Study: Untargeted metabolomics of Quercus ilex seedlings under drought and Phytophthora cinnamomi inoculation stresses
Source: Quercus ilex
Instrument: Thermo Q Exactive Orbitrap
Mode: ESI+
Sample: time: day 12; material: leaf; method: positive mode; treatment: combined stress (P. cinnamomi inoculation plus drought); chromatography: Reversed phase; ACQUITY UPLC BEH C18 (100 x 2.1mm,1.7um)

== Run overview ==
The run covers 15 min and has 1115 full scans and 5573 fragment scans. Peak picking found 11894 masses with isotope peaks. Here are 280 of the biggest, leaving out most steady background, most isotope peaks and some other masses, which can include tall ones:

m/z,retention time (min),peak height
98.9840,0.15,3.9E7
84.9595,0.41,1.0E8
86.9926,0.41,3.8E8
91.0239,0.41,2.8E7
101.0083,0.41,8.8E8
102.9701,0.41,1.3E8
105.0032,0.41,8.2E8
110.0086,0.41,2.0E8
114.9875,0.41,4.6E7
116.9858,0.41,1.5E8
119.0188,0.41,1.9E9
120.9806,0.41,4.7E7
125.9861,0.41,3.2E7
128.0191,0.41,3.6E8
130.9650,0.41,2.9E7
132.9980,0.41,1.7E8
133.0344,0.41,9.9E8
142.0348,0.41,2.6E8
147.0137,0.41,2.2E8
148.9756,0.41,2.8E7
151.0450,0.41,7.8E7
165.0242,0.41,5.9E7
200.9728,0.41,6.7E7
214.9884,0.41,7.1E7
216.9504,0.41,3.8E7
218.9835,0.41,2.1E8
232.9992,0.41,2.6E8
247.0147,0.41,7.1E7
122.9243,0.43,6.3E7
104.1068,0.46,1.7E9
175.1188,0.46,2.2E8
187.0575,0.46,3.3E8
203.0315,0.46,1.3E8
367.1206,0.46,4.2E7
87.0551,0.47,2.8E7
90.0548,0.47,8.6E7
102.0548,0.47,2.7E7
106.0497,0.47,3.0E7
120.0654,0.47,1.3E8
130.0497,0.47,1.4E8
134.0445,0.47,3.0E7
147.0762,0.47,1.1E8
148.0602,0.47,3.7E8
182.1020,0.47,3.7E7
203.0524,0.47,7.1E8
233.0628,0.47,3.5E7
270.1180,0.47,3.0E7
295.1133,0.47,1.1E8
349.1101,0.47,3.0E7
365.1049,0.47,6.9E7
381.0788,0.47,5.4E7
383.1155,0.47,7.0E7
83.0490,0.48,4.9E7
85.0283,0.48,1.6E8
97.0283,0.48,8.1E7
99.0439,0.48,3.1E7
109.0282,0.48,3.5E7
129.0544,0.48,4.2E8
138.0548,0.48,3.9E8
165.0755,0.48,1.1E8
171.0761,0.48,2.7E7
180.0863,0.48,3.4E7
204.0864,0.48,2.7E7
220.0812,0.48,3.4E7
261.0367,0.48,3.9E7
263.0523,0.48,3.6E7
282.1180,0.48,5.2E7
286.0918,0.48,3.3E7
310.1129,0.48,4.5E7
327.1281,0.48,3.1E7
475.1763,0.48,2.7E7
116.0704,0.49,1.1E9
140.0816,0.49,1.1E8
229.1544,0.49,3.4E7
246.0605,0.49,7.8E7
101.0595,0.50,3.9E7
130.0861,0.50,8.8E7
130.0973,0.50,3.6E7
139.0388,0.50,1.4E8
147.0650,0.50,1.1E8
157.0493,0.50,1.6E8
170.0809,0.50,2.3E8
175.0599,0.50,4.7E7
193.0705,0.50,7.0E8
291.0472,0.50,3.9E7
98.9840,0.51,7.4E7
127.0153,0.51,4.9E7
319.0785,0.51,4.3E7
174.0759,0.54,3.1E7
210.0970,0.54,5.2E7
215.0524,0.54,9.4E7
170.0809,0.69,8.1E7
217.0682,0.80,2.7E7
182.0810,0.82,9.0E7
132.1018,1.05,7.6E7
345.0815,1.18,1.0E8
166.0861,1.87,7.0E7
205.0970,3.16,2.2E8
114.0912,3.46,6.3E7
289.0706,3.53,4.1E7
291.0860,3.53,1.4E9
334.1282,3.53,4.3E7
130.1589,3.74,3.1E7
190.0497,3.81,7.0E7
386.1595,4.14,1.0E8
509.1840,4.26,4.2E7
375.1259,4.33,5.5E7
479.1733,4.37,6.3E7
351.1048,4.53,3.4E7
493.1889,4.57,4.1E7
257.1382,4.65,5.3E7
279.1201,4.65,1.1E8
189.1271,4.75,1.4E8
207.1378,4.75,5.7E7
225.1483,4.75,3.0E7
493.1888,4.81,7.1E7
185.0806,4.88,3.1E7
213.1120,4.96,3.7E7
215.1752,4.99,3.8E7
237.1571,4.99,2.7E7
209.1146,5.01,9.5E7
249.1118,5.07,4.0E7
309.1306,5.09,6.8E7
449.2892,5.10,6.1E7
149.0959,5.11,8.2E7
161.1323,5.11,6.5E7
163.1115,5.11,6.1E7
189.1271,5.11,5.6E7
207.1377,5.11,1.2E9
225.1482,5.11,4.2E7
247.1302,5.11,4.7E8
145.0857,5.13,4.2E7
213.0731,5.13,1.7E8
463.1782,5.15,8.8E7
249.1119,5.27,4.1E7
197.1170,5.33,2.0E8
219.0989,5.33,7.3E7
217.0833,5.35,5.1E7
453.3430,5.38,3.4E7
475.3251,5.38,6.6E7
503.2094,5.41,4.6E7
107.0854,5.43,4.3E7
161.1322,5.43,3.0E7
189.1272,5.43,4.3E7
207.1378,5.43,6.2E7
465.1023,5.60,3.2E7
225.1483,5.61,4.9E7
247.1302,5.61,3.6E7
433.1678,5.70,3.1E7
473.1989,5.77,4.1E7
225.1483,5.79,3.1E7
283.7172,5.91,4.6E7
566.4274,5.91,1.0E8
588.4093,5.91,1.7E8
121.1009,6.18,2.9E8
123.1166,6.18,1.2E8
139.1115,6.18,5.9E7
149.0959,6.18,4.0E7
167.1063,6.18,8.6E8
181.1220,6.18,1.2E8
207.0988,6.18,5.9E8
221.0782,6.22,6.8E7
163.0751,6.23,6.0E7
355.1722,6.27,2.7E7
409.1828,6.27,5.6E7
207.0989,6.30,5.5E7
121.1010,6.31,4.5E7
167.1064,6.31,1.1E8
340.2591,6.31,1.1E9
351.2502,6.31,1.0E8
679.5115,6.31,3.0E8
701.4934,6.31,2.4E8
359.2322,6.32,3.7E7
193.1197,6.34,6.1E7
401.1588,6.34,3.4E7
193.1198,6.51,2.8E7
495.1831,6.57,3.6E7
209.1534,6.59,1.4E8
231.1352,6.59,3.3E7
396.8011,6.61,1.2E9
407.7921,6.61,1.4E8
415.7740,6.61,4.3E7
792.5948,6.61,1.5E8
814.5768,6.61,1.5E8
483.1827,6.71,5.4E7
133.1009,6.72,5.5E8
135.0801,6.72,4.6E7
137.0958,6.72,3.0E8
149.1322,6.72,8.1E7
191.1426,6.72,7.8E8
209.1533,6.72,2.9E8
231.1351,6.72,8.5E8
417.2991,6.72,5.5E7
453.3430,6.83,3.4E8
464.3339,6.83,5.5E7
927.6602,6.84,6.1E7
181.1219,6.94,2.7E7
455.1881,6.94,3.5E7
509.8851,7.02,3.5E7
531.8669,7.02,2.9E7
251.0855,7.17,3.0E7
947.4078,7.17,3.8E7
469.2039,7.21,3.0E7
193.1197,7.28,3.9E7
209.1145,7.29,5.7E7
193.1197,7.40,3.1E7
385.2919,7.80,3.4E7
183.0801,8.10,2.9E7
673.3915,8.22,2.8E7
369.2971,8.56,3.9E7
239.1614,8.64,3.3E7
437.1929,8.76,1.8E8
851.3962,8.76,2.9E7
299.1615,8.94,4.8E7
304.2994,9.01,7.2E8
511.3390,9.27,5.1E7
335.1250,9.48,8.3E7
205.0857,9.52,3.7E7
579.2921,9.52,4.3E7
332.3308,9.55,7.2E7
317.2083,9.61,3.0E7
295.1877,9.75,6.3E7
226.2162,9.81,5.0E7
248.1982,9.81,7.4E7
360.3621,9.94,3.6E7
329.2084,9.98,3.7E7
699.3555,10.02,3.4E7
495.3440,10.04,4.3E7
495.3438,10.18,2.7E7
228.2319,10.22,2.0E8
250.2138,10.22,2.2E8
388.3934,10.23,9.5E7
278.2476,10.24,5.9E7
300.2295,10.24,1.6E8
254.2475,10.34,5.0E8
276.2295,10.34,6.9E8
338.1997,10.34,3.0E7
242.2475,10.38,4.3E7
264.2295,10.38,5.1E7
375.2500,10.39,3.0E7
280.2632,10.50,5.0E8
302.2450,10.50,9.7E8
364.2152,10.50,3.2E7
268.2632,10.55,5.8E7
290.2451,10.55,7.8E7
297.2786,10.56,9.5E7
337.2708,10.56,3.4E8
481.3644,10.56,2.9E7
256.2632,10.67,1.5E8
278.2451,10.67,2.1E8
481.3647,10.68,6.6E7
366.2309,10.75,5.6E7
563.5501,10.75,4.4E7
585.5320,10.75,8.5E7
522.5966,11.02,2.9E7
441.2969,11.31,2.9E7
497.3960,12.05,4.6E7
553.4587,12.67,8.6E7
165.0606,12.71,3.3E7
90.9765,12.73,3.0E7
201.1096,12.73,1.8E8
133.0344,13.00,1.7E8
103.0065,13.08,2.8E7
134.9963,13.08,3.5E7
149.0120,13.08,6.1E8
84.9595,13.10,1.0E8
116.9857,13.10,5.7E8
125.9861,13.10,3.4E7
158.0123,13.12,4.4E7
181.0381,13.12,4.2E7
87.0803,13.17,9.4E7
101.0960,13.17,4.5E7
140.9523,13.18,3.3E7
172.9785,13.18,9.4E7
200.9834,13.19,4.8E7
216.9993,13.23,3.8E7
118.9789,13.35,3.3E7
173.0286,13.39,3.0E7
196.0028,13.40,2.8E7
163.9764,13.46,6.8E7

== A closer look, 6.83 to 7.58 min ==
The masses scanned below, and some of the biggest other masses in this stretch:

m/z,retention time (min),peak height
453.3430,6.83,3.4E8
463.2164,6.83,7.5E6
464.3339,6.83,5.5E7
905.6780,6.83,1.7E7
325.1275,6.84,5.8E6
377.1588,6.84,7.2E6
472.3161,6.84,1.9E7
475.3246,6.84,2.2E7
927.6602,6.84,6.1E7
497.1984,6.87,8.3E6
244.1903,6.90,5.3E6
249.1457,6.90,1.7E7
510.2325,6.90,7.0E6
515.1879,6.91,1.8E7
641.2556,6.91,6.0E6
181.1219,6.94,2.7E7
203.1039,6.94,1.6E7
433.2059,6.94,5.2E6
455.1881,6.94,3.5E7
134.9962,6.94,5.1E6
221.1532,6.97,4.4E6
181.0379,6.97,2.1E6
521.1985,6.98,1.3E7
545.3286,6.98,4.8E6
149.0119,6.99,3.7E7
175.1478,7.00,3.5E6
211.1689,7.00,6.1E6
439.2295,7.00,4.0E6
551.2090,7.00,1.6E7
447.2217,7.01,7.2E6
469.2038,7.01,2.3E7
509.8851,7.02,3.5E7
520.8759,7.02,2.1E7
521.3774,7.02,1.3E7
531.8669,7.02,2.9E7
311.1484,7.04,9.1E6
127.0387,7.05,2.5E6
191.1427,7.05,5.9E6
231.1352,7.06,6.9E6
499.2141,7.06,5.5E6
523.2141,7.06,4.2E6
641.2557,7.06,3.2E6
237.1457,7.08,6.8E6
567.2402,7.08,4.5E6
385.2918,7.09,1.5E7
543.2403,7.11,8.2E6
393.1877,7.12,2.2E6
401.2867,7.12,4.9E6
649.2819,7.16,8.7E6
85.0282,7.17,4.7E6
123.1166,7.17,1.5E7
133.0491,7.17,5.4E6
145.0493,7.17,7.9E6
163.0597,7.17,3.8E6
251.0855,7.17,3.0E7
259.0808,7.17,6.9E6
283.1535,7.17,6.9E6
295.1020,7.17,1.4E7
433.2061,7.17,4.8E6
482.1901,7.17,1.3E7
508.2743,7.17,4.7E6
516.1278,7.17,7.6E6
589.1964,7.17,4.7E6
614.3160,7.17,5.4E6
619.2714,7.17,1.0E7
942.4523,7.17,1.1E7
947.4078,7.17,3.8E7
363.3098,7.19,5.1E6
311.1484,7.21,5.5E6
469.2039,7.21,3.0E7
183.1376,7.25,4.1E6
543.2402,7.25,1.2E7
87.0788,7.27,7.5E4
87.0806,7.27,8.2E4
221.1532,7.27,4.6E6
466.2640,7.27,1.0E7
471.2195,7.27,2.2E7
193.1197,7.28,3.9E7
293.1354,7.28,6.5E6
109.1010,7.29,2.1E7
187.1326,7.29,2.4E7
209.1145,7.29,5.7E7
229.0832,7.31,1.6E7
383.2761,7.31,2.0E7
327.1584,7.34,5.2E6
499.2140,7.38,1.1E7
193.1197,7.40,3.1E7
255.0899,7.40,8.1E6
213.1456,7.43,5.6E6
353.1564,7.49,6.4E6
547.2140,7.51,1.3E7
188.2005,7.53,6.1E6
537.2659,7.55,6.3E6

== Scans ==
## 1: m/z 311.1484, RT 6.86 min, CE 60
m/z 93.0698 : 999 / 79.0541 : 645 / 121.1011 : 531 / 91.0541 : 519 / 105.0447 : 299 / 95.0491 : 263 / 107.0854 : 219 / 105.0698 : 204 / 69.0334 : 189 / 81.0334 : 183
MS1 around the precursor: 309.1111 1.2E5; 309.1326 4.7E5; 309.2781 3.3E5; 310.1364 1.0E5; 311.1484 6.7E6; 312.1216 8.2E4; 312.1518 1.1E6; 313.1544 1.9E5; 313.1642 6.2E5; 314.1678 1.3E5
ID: The ion is C16H23O6+. Confidence 0.99.
Fragment ions: m/z 121.1011 C9H13+; m/z 107.0854 C8H11+; m/z 105.0698 C8H9+; m/z 95.0491 C6H7O+; m/z 93.0698 C7H9+; m/z 91.0541 C7H7+; m/z 81.0334 C5H5O+; m/z 79.0541 C6H7+; m/z 69.0334 C4H5O+

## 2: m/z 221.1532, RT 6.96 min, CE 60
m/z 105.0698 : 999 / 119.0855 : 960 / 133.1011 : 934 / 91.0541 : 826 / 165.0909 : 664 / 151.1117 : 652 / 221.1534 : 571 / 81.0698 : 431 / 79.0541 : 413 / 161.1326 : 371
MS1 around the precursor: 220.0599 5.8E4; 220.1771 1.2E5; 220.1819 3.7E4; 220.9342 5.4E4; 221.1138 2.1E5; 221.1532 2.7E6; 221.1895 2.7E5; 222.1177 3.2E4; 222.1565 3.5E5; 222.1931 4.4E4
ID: The ion is C14H21O2+. Confidence 1.00.
Fragment ions: m/z 221.1534 C14H21O2+ precursor; m/z 165.0909 C10H13O2+ (C4H8 lost); m/z 161.1326 C12H17+ (C2H4O2 lost); m/z 151.1117 C10H15O+ (C4H6O lost); m/z 133.1011 C10H13+ (C4H8O2 lost); m/z 119.0855 C9H11+; m/z 105.0698 C8H9+; m/z 91.0541 C7H7+; m/z 81.0698 C6H9+; m/z 79.0541 C6H7+

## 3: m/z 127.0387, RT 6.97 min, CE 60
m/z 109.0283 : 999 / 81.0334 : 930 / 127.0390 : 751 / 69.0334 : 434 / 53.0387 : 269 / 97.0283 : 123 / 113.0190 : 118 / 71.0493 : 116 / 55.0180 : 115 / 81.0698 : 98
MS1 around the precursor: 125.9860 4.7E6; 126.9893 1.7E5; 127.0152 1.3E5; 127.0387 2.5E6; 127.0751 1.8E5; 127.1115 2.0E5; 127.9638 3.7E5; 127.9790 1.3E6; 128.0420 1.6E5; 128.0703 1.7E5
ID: The ion is C6H7O3+. Confidence 1.00.
Fragment ions: m/z 127.0390 C6H7O3+ precursor; m/z 109.0283 C6H5O2+ (H2O lost); m/z 97.0283 C5H5O2+ (CH2O lost); m/z 81.0334 C5H5O+ (CH2O2 lost); m/z 71.0493 C4H7O+ (C2O2 lost); m/z 69.0334 C4H5O+ (C2H2O2 lost); m/z 55.0180 C3H3O+ (C3H4O2 lost); m/z 53.0387 C4H5+ (C2H2O3 lost)

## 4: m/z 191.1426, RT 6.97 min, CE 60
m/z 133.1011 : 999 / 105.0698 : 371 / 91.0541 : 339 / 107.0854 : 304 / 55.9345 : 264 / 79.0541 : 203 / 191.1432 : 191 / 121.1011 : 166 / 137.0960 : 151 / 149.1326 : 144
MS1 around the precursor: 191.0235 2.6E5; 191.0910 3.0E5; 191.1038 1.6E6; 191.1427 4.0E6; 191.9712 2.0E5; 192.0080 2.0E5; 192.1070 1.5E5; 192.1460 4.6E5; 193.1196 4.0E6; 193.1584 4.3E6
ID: The ion is C13H19O+. Confidence 1.00.
Fragment ions: m/z 191.1432 C13H19O+ precursor; m/z 149.1326 C11H17+ (C2H2O lost); m/z 137.0960 C9H13O+ (C4H6 lost); m/z 133.1011 C10H13+ (C3H6O lost); m/z 121.1011 C9H13+ (C4H6O lost); m/z 107.0854 C8H11+ (C5H8O lost); m/z 105.0698 C8H9+ (C5H10O lost); m/z 91.0541 C7H7+; m/z 79.0541 C6H7+

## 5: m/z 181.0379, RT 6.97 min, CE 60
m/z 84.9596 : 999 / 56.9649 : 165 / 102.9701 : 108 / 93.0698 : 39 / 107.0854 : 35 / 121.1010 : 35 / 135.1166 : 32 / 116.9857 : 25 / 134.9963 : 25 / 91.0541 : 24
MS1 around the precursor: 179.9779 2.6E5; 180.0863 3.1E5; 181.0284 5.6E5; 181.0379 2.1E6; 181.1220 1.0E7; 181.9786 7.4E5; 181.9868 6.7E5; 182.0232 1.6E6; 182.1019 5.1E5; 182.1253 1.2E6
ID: Reads as inorganic or metal-containing ion. Confidence 0.80. The spectrum may be mixed.

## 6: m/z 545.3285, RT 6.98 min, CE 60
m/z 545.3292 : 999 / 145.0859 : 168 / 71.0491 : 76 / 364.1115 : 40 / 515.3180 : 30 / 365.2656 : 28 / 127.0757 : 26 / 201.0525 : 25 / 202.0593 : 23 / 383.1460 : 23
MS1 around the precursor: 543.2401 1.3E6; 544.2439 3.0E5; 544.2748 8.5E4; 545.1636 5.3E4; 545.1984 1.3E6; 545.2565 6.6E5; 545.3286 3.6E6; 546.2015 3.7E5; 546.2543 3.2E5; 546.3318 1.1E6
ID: Ranked ion formulas (unconfirmed): C26H50NaO10+ 0.46. Precursor loses CH2O to 515.3180, C6H12O6 to 365.2656. Low-mass fragments fit 145.0859 C7H13O3+, 127.0757 C7H11O2+, 71.0491 C4H7O+.

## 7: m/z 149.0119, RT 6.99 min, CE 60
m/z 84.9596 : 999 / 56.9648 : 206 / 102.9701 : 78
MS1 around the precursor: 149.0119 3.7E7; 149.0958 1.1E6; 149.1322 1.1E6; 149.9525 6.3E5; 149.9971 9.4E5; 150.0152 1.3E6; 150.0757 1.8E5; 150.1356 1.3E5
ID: Reads as calcium adduct ion (CaC3H9O4+). Confidence 0.96.

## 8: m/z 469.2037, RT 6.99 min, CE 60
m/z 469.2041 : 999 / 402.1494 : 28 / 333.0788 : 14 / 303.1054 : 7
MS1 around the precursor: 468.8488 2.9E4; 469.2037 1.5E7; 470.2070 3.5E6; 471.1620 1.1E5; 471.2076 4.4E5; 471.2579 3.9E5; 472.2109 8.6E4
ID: Best ion formula, uncertain: C21H34NaO10+. Confidence 0.54.
Fragment ions: m/z 469.2041 C21H34NaO10+ precursor; m/z 333.0788 C11H18NaO10+; m/z 303.1054 C11H20NaO8+

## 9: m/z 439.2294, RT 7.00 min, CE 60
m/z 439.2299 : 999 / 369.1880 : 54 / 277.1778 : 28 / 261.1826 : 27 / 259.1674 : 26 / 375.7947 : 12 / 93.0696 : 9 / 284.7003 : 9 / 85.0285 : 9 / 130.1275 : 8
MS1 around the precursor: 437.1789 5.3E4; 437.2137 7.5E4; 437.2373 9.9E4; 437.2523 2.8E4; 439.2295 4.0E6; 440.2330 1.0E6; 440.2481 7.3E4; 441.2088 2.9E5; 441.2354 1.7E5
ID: Best ion formula, uncertain: C21H36NaO8+. This scan alone may not settle the call. Confidence 0.73.
Fragment ions: m/z 439.2299 C21H36NaO8+ precursor; m/z 369.1880 C17H30NaO7+ (C4H6O lost); m/z 277.1778 C15H26NaO3+; m/z 261.1826 C15H26NaO2+; m/z 259.1674 C15H24NaO2+; m/z 93.0696 C7H9+; m/z 85.0285 C4H5O2+

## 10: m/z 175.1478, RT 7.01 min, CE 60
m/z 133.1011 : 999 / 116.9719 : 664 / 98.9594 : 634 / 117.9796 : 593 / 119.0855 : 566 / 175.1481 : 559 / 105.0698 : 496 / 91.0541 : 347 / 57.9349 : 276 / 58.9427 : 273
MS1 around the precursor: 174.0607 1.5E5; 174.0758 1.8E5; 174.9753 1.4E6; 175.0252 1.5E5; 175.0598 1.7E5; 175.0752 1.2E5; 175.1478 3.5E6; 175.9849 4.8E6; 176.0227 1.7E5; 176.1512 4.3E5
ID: Best ion formula, uncertain: C13H19+. Some main peaks are unassigned, so the spectrum may be mixed.

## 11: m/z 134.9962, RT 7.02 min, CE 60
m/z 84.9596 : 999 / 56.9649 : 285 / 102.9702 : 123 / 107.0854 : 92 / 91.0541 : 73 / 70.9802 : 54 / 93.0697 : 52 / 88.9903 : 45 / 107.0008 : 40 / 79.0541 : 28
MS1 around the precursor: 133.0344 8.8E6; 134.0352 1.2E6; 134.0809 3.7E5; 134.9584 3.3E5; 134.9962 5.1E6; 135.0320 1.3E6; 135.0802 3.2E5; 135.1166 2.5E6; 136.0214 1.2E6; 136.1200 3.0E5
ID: Reads as calcium adduct ion (CaC2H7O4+). Confidence 0.78.

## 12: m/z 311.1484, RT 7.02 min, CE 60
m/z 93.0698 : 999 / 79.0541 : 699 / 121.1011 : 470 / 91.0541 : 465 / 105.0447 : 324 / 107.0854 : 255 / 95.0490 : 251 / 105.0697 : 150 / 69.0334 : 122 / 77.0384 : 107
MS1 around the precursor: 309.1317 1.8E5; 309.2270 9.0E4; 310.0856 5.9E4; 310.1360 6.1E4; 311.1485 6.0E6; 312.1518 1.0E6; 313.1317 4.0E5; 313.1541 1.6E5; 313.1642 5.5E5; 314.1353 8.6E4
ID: The ion is C16H23O6+. Confidence 0.99.
Fragment ions: m/z 121.1011 C9H13+; m/z 107.0854 C8H11+; m/z 105.0697 C8H9+; m/z 95.0490 C6H7O+; m/z 93.0698 C7H9+; m/z 91.0541 C7H7+; m/z 79.0541 C6H7+; m/z 77.0384 C6H5+; m/z 69.0334 C4H5O+

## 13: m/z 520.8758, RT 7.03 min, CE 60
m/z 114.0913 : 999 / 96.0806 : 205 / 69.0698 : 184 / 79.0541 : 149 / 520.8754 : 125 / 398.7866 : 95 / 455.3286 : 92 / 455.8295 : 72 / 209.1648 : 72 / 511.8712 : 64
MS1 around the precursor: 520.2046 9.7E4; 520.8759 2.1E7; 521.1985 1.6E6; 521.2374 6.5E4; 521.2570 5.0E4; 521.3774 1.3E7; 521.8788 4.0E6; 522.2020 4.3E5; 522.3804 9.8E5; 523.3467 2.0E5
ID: Reads as multiply charged ion. Another ion of the same compound would help confirm this. Confidence 0.90.

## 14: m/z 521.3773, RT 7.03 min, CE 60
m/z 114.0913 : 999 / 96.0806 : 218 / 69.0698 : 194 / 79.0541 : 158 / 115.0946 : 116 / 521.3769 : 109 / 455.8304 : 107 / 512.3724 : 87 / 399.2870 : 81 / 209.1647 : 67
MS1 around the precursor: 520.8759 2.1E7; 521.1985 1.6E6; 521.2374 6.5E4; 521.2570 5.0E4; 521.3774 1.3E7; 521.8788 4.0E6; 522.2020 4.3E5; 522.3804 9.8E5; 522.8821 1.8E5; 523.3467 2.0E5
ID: Low-mass fragments fit 114.0913 C6H12NO+, 96.0806 C6H10N+, 79.0541 C6H7+, 69.0698 C5H9+.

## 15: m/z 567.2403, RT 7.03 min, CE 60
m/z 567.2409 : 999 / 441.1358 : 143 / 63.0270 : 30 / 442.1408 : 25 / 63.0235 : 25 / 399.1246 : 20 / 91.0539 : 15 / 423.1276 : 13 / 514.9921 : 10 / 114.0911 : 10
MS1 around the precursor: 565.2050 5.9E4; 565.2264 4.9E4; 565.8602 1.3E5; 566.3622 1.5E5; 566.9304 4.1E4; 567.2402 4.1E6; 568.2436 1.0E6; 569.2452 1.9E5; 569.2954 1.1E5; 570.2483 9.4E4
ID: Ion C26H40NaO12+, likely [M+Na]+ of C26H40O12; structure open. Confidence 0.80.
Fragment ions: m/z 567.2409 C26H40NaO12+ precursor; m/z 441.1358 C18H26NaO11+; m/z 91.0539 C7H7+; m/z 63.0235 C5H3+

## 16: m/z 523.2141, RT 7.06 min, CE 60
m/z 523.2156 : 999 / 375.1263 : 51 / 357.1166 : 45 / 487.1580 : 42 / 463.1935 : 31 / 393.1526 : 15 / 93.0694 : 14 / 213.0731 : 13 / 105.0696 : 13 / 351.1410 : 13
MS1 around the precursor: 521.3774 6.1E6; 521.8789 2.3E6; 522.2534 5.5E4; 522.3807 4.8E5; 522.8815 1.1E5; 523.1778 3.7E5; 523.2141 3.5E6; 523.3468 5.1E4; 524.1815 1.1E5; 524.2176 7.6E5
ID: Best ion formula, uncertain: C24H36NaO11+. Confidence 0.55.
Fragment ions: m/z 523.2156 C24H36NaO11+ precursor; m/z 463.1935 C22H32NaO9+ (C2H4O2 lost); m/z 393.1526 C18H26NaO8+; m/z 375.1263 C14H24NaO10+; m/z 351.1410 C16H24NaO7+; m/z 213.0731 C8H14NaO5+; m/z 105.0696 C8H9+; m/z 93.0694 C7H9+

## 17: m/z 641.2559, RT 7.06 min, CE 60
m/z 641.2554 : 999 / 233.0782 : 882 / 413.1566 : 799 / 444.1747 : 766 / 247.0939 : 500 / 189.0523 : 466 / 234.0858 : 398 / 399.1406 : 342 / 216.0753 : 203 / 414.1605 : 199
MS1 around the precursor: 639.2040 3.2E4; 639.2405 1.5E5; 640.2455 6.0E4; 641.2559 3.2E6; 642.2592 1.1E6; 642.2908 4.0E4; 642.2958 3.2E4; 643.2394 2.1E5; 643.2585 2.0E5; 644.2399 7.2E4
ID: Ion C32H42NaO12+, likely [M+Na]+ of C32H42O12; structure open. Confidence 0.99.
Fragment ions: m/z 641.2554 C32H42NaO12+ precursor; m/z 444.1747 C22H29NaO8+•; m/z 413.1566 C21H26NaO7+; m/z 399.1406 C20H24NaO7+; m/z 247.0939 C12H16NaO4+; m/z 234.0858 C11H15NaO4+•; m/z 233.0782 C11H14NaO4+; m/z 216.0753 C11H13NaO3+•; m/z 189.0523 C9H10NaO3+

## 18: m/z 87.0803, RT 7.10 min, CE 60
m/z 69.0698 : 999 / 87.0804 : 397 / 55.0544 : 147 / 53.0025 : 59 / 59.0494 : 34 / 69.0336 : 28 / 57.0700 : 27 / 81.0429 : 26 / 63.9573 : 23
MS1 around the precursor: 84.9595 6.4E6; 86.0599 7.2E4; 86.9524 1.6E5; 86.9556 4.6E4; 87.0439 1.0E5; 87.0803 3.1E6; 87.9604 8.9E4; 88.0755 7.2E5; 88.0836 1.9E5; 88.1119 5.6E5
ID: Ion C5H11O+, likely [M+H]+ of C5H10O; structure open. Confidence 0.98.
Chance of each structure for C5H10O [M+H]+: Cyclopentanol, OC1CCCC1, p=25%; 2-Methyltetrahydrofuran, CC1CCCO1, p=5%; Isoprenol, C=C(C)CCO, p=4%; Tetrahydropyran, C1CCOCC1, p=3%; not listed, p=63%
Fragment ions: m/z 87.0804 C5H11O+ precursor; m/z 69.0698 C5H9+ (H2O lost); m/z 55.0544 C4H7+ (CH4O lost)

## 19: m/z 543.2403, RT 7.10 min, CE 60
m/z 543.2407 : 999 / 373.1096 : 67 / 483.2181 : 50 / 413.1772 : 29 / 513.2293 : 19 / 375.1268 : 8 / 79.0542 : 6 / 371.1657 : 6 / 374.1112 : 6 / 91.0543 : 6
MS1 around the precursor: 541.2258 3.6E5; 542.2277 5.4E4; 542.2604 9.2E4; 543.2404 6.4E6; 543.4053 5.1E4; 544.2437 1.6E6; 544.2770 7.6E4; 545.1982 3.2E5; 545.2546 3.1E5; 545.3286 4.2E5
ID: Ion C24H40NaO12+, likely [M+Na]+ of C24H40O12; structure open. Confidence 0.97.
Fragment ions: m/z 543.2407 C24H40NaO12+ precursor; m/z 513.2293 C23H38NaO11+ (CH2O lost); m/z 413.1772 C18H30NaO9+; m/z 375.1268 C14H24NaO10+; m/z 373.1096 C14H22NaO10+; m/z 91.0543 C7H7+; m/z 79.0542 C6H7+

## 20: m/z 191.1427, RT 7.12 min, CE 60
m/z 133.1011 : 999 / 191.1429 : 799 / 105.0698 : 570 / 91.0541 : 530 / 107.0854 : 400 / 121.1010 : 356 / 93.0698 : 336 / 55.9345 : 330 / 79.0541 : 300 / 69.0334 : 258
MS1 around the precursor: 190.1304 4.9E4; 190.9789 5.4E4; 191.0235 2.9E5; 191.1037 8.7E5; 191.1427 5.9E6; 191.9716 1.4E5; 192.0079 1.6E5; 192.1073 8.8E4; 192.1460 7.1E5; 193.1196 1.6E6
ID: The ion is C13H19O+. Confidence 1.00.
Fragment ions: m/z 191.1429 C13H19O+ precursor; m/z 133.1011 C10H13+ (C3H6O lost); m/z 121.1010 C9H13+ (C4H6O lost); m/z 107.0854 C8H11+ (C5H8O lost); m/z 105.0698 C8H9+ (C5H10O lost); m/z 93.0698 C7H9+ (C6H10O lost); m/z 91.0541 C7H7+; m/z 79.0541 C6H7+; m/z 69.0334 C4H5O+

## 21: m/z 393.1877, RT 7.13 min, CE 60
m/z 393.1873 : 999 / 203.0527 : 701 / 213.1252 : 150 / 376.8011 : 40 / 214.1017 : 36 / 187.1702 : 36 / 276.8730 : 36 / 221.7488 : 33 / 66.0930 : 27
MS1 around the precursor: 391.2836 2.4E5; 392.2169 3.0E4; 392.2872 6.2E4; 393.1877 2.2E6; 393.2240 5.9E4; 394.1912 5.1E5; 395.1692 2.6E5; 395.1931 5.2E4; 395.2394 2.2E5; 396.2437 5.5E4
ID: Best ion formula, uncertain: C19H30NaO7+. Confidence 0.61.
Chance of each structure for C19H30O7 [M+Na]+: CC(=O)C=CC1C(C)=CC(OC2OC(CO)C(O)C(O)C2O)CC1(C)C, p=11%; not listed, p=89%
Fragment ions: m/z 393.1873 C19H30NaO7+ precursor; m/z 213.1252 C13H18NaO+; m/z 203.0527 C6H12NaO6+

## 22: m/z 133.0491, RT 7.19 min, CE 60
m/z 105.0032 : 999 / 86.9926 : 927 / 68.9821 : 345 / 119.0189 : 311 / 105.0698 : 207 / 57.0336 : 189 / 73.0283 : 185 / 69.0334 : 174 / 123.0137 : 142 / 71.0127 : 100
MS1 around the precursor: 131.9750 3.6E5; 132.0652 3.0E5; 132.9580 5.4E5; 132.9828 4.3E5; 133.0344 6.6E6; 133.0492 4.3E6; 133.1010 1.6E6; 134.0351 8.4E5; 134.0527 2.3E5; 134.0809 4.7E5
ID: Best ion formula, uncertain: C5H9O4+. Some main peaks are unassigned, so the spectrum may be mixed. The spectrum may be mixed.

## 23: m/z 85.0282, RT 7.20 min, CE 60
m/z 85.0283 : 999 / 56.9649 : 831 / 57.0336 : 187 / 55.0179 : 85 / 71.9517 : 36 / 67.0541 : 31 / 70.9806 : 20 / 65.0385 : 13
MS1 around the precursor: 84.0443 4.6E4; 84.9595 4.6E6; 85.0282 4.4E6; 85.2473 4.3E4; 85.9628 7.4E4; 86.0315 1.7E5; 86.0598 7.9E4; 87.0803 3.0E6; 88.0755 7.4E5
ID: The ion is C4H5O2+. Possibly formed in the source. The spectrum may be mixed.

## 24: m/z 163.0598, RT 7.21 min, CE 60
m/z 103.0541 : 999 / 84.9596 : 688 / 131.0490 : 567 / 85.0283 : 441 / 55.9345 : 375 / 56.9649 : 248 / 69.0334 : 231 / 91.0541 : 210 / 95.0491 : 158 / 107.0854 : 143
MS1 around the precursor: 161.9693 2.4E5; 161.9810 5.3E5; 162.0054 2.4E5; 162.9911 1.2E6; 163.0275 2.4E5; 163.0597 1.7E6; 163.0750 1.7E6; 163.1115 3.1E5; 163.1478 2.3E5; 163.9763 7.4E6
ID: The ion is C6H11O5+. Another ion of the same compound would help confirm this. Some main peaks are unassigned, so the spectrum may be mixed. The spectrum may be mixed.

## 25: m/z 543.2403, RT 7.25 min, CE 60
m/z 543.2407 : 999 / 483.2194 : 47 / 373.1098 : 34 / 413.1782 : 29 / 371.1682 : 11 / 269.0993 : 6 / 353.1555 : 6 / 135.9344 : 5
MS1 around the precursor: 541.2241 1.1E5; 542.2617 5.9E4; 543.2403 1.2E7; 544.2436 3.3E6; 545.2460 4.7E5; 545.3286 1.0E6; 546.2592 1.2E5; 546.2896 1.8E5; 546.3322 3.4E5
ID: Ion C24H40NaO12+, likely [M+Na]+ of C24H40O12; structure open. Confidence 0.97.
Fragment ions: m/z 543.2407 C24H40NaO12+ precursor; m/z 483.2194 C22H36NaO10+ (C2H4O2 lost); m/z 413.1782 C18H30NaO9+; m/z 373.1098 C14H22NaO10+; m/z 371.1682 C16H28NaO8+; m/z 269.0993 C11H18NaO6+

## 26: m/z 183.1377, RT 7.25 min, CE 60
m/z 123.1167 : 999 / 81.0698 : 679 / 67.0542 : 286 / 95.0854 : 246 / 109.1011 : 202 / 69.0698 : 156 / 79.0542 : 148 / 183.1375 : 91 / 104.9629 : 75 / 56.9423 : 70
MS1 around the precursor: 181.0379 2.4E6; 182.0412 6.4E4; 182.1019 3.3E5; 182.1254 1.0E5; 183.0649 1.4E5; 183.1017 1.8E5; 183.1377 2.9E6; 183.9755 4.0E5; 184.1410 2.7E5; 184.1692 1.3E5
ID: The ion is C11H19O2+. Confidence 1.00.
Fragment ions: m/z 183.1375 C11H19O2+ precursor; m/z 123.1167 C9H15+ (C2H4O2 lost); m/z 109.1011 C8H13+ (C3H6O2 lost); m/z 95.0854 C7H11+ (C4H8O2 lost); m/z 81.0698 C6H9+; m/z 79.0542 C6H7+; m/z 69.0698 C5H9+; m/z 67.0542 C5H7+

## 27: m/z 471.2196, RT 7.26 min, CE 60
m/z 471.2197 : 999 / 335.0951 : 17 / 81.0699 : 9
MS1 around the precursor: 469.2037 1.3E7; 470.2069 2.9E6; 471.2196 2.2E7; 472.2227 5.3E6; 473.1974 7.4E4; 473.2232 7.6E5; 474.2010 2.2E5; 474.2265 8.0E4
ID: The ion is C21H36NaO10+. This scan alone may not settle the call. Confidence 0.97.
Chance of each structure for C21H36O10 [M+Na]+: C=CC(C)(CCC=C(C)C)OC1OC(COC2OC(CO)C(O)C2O)C(O)C(O)C1O, p=22%; Linalyl beta-vicianoside, C=CC(C)(CCC=C(C)C)OC1OC(COC2OCC(O)C(O)C2O)C(O)C(O)C1O, p=10%; C=CC(C)(CCC=C(C)C)OC1OC(COC2OCC(O)(CO)C2O)C(O)C(O)C1O, p=3%; CC(C)=CCCC(C)=CCOC1OC(COC2OC(CO)C(O)C2O)C(O)C(O)C1O, p=3%; not listed, p=62%
Fragment ions: m/z 471.2197 C21H36NaO10+ precursor; m/z 335.0951 C11H20NaO10+; m/z 81.0699 C6H9+

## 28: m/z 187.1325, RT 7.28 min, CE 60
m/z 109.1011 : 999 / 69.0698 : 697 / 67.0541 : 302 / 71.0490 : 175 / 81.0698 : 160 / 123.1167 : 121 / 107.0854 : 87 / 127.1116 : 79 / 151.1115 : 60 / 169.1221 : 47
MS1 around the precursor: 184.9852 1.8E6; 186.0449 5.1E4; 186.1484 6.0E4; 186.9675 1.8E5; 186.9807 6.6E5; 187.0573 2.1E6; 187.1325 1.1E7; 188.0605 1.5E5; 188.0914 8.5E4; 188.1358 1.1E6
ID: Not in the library, but it fragments like 6-[(2Z)-pent-2-en-1-yl]oxan-2-one (CCC=CCC1CCCC(=O)O1) offset by +18.0106 = +H2O. That gives C10H19O3+. Suggests water added: a hydrated form, or a less dehydrated ion of the same compound. Treat the relationship as a lead only.
Fragment ions: m/z 169.1221 C10H17O2+ (H2O lost); m/z 151.1115 C10H15O+ (2 H2O lost); m/z 127.1116 C8H15O+ (C2H4O2 lost); m/z 123.1167 C9H15+ (CH2O2 + H2O lost); m/z 109.1011 C8H13+ (C2H6O3 lost); m/z 107.0854 C8H11+; m/z 81.0698 C6H9+; m/z 71.0490 C4H7O+; m/z 69.0698 C5H9+; m/z 67.0541 C5H7+

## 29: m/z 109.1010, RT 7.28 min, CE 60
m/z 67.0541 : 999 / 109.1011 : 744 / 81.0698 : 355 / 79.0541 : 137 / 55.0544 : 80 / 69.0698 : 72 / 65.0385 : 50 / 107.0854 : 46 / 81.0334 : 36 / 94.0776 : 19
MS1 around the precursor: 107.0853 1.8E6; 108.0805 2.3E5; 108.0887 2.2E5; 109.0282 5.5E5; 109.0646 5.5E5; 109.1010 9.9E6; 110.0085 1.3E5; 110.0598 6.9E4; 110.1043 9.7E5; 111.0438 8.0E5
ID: The ion is C8H13+. Confidence 1.00.
Fragment ions: m/z 109.1011 C8H13+ precursor; m/z 81.0698 C6H9+ (C2H4 lost); m/z 79.0541 C6H7+ (C2H6 lost); m/z 69.0698 C5H9+ (C3H4 lost); m/z 67.0541 C5H7+ (C3H6 lost); m/z 65.0385 C5H5+ (C3H8 lost); m/z 55.0544 C4H7+ (C4H6 lost)

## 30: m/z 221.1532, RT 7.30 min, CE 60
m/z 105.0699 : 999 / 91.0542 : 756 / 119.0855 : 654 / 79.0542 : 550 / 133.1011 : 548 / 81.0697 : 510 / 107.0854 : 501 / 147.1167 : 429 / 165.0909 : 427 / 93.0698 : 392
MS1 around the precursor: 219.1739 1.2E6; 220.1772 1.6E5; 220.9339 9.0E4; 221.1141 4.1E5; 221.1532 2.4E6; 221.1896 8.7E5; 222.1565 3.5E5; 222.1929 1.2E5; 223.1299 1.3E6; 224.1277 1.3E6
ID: The ion is C14H21O2+. Confidence 1.00.
Fragment ions: m/z 165.0909 C10H13O2+ (C4H8 lost); m/z 147.1167 C11H15+ (C3H6O2 lost); m/z 133.1011 C10H13+ (C4H8O2 lost); m/z 119.0855 C9H11+; m/z 107.0854 C8H11+; m/z 105.0699 C8H9+; m/z 93.0698 C7H9+; m/z 91.0542 C7H7+; m/z 81.0697 C6H9+; m/z 79.0542 C6H7+

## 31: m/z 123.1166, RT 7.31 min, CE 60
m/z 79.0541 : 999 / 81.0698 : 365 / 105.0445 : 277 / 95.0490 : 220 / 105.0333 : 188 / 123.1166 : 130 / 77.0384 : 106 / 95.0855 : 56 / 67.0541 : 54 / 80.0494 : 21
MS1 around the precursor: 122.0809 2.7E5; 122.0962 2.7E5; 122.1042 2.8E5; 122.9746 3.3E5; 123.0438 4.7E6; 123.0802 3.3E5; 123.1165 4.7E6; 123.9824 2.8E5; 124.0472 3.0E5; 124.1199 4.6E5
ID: The ion is C9H15+. Confidence 0.99.
Fragment ions: m/z 123.1166 C9H15+ precursor; m/z 95.0855 C7H11+ (C2H4 lost); m/z 81.0698 C6H9+ (C3H6 lost); m/z 79.0541 C6H7+ (C3H8 lost); m/z 67.0541 C5H7+ (C4H8 lost)

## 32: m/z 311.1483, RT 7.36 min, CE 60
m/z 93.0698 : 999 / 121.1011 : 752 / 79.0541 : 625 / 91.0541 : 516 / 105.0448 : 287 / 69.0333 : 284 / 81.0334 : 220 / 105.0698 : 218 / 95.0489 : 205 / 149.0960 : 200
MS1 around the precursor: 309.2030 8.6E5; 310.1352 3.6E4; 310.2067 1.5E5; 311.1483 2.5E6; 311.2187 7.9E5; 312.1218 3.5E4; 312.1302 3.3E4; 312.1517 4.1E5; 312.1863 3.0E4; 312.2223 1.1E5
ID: The ion is C16H23O6+. Confidence 0.99.
Fragment ions: m/z 149.0960 C10H13O+; m/z 121.1011 C9H13+; m/z 105.0698 C8H9+; m/z 95.0489 C6H7O+; m/z 93.0698 C7H9+; m/z 91.0541 C7H7+; m/z 81.0334 C5H5O+; m/z 79.0541 C6H7+; m/z 69.0333 C4H5O+

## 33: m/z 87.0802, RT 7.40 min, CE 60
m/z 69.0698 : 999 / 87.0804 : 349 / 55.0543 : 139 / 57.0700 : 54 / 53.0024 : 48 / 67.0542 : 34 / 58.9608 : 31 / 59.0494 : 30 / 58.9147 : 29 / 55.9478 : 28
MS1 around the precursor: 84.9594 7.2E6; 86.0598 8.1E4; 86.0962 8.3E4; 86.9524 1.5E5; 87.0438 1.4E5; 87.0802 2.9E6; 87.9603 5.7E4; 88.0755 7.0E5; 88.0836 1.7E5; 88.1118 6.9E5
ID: Ion C5H11O+, likely [M+H]+ of C5H10O; structure open. Confidence 0.97.
Chance of each structure for C5H10O [M+H]+: Cyclopentanol, OC1CCCC1, p=25%; 2-Methyltetrahydrofuran, CC1CCCO1, p=5%; Isoprenol, C=C(C)CCO, p=4%; Tetrahydropyran, C1CCOCC1, p=3%; not listed, p=63%
Fragment ions: m/z 87.0804 C5H11O+ precursor; m/z 69.0698 C5H9+ (H2O lost); m/z 57.0700 C4H9+ (CH2O lost); m/z 55.0543 C4H7+ (CH4O lost)

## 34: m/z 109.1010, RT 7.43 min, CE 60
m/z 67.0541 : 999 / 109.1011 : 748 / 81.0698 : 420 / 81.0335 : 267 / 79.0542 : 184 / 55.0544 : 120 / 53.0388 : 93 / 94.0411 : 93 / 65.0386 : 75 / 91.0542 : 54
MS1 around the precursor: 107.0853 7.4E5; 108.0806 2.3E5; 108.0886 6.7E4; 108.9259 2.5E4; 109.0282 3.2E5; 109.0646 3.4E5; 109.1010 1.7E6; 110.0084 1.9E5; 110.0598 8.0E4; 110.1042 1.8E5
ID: The ion is C8H13+. Confidence 1.00.
Fragment ions: m/z 109.1011 C8H13+ precursor; m/z 81.0698 C6H9+ (C2H4 lost); m/z 79.0542 C6H7+ (C2H6 lost); m/z 67.0541 C5H7+ (C3H6 lost); m/z 65.0386 C5H5+ (C3H8 lost); m/z 55.0544 C4H7+ (C4H6 lost); m/z 53.0388 C4H5+ (C4H8 lost)

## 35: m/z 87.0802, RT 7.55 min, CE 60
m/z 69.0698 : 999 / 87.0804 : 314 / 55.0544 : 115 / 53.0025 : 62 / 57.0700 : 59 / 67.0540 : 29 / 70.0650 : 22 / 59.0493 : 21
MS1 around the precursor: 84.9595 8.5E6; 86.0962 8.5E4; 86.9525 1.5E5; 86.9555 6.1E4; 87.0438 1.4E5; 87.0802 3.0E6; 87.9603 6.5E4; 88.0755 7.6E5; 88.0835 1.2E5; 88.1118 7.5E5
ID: Ion C5H11O+, likely [M+H]+ of C5H10O; structure open. Confidence 0.99.
Chance of each structure for C5H10O [M+H]+: Cyclopentanol, OC1CCCC1, p=25%; 2-Methyltetrahydrofuran, CC1CCCO1, p=5%; Isoprenol, C=C(C)CCO, p=4%; Tetrahydropyran, C1CCOCC1, p=3%; not listed, p=63%
Fragment ions: m/z 87.0804 C5H11O+ precursor; m/z 69.0698 C5H9+ (H2O lost); m/z 57.0700 C4H9+ (CH2O lost); m/z 55.0544 C4H7+ (CH4O lost)

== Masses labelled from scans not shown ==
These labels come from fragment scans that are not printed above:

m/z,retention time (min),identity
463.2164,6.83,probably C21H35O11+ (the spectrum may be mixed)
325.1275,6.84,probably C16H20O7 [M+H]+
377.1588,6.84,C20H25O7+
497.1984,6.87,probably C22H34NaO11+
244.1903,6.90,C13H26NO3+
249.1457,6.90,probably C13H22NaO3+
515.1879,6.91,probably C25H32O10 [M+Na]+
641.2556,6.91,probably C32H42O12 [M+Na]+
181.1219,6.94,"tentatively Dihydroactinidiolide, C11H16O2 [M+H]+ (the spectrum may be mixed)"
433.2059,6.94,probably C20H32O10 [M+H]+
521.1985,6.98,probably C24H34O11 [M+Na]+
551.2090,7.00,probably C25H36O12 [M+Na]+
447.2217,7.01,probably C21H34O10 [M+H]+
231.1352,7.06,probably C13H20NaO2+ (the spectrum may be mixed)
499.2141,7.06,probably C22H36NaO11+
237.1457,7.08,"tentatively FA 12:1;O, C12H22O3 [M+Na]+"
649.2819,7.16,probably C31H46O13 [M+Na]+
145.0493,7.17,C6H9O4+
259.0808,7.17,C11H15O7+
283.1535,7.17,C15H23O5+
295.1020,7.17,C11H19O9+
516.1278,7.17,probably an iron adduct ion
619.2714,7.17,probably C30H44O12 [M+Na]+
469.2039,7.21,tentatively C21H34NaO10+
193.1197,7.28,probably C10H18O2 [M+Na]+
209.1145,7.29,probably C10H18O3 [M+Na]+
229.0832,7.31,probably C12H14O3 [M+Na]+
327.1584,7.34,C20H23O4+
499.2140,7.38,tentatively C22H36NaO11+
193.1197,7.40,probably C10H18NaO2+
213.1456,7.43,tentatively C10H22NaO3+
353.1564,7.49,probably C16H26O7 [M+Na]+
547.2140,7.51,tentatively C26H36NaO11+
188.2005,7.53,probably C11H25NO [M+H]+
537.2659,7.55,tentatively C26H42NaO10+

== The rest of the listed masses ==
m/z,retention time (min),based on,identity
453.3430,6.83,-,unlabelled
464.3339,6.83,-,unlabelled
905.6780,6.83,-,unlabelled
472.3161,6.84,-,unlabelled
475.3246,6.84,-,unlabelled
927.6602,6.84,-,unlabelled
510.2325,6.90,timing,probably [M+NH4]+ of the molecule that gives 515.1879 (C25H32O10)
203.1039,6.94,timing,probably [M+Na]+ of the molecule that gives 181.1219 (tentatively Dihydroactinidiolide)
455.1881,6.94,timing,probably [M+Na]+ of the molecule that gives 433.2059 (C20H32O10)
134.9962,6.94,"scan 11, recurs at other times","probably a calcium adduct ion (perhaps background, or a peak's tail)"
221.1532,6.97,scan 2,C14H21O2+
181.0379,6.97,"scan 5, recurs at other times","probably an inorganic or metal-containing ion (perhaps background, or a peak's tail)"
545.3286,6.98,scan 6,unlabelled
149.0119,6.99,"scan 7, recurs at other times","probably a calcium adduct ion (perhaps background, or a peak's tail)"
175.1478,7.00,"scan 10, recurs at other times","tentatively C13H19+ (the spectrum may be mixed) (perhaps background, or a peak's tail)"
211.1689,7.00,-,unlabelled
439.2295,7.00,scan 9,tentatively C21H36NaO8+
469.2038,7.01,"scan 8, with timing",probably [M+Na]+ of the molecule that gives 447.2217 (C21H34O10)
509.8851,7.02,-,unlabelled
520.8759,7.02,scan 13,probably a multiply charged ion
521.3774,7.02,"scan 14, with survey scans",probably an isotope peak of 520.8759
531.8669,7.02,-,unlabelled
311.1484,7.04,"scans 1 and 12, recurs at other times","C16H23O6+ (perhaps background, or a peak's tail)"
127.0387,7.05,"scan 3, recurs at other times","C6H7O3+ (perhaps background, or a peak's tail)"
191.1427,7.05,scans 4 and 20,C13H19O+
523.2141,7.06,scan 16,tentatively C24H36NaO11+
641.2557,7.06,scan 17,probably C32H42O12 [M+Na]+
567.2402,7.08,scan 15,probably C26H40O12 [M+Na]+
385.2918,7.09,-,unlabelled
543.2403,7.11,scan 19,probably C24H40O12 [M+Na]+
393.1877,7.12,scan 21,tentatively C19H30NaO7+
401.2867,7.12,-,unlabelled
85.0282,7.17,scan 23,probably C4H5O2+ (the spectrum may be mixed)
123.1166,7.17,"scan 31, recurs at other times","C9H15+ (perhaps background, or a peak's tail)"
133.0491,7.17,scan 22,tentatively C5H9O4+ (the spectrum may be mixed)
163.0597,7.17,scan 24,probably C6H11O5+ (the spectrum may be mixed)
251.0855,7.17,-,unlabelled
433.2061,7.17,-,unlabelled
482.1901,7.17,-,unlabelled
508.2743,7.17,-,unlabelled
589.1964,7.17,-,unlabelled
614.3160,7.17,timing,probably [M+NH4]+ of the molecule that gives 619.2714 (C30H44O12)
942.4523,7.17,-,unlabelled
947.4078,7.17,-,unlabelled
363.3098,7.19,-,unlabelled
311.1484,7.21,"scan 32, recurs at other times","C16H23O6+ (perhaps background, or a peak's tail)"
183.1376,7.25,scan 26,C11H19O2+
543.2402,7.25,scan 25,probably C24H40O12 [M+Na]+
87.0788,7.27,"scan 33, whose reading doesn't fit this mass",unlabelled
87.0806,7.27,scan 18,probably C5H10O [M+H]+
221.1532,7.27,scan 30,C14H21O2+
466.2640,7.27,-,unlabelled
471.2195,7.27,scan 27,probably C21H36NaO10+
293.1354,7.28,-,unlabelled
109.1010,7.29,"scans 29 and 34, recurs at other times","C8H13+ (perhaps background, or a peak's tail)"
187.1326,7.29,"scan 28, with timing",probably [M+H]+ of the molecule that gives 209.1145 (C10H18O3)
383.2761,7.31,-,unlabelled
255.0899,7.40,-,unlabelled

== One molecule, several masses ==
- At 6.91 min, 2 masses probably come from one molecule, C25H32O10: 515.1879 [M+Na]+ and 510.2325 [M+NH4]+.
- At 6.94 min, 2 masses probably come from one molecule, tentatively Dihydroactinidiolide (C11H16O2): 181.1219 [M+H]+ and 203.1039 [M+Na]+.
- At 6.94 min, 2 masses probably come from one molecule, C20H32O10: 433.2059 [M+H]+ and 455.1881 [M+Na]+.
- At 7.01 min, 2 masses probably come from one molecule, C21H34O10: 447.2217 [M+H]+ and 469.2038 [M+Na]+.
- At 7.17 min, 2 masses probably come from one molecule, C30H44O12: 619.2714 [M+Na]+ and 614.3160 [M+NH4]+.
- At 7.29 min, 2 masses probably come from one molecule, C10H18O3: 209.1145 [M+Na]+ and 187.1326 [M+H]+.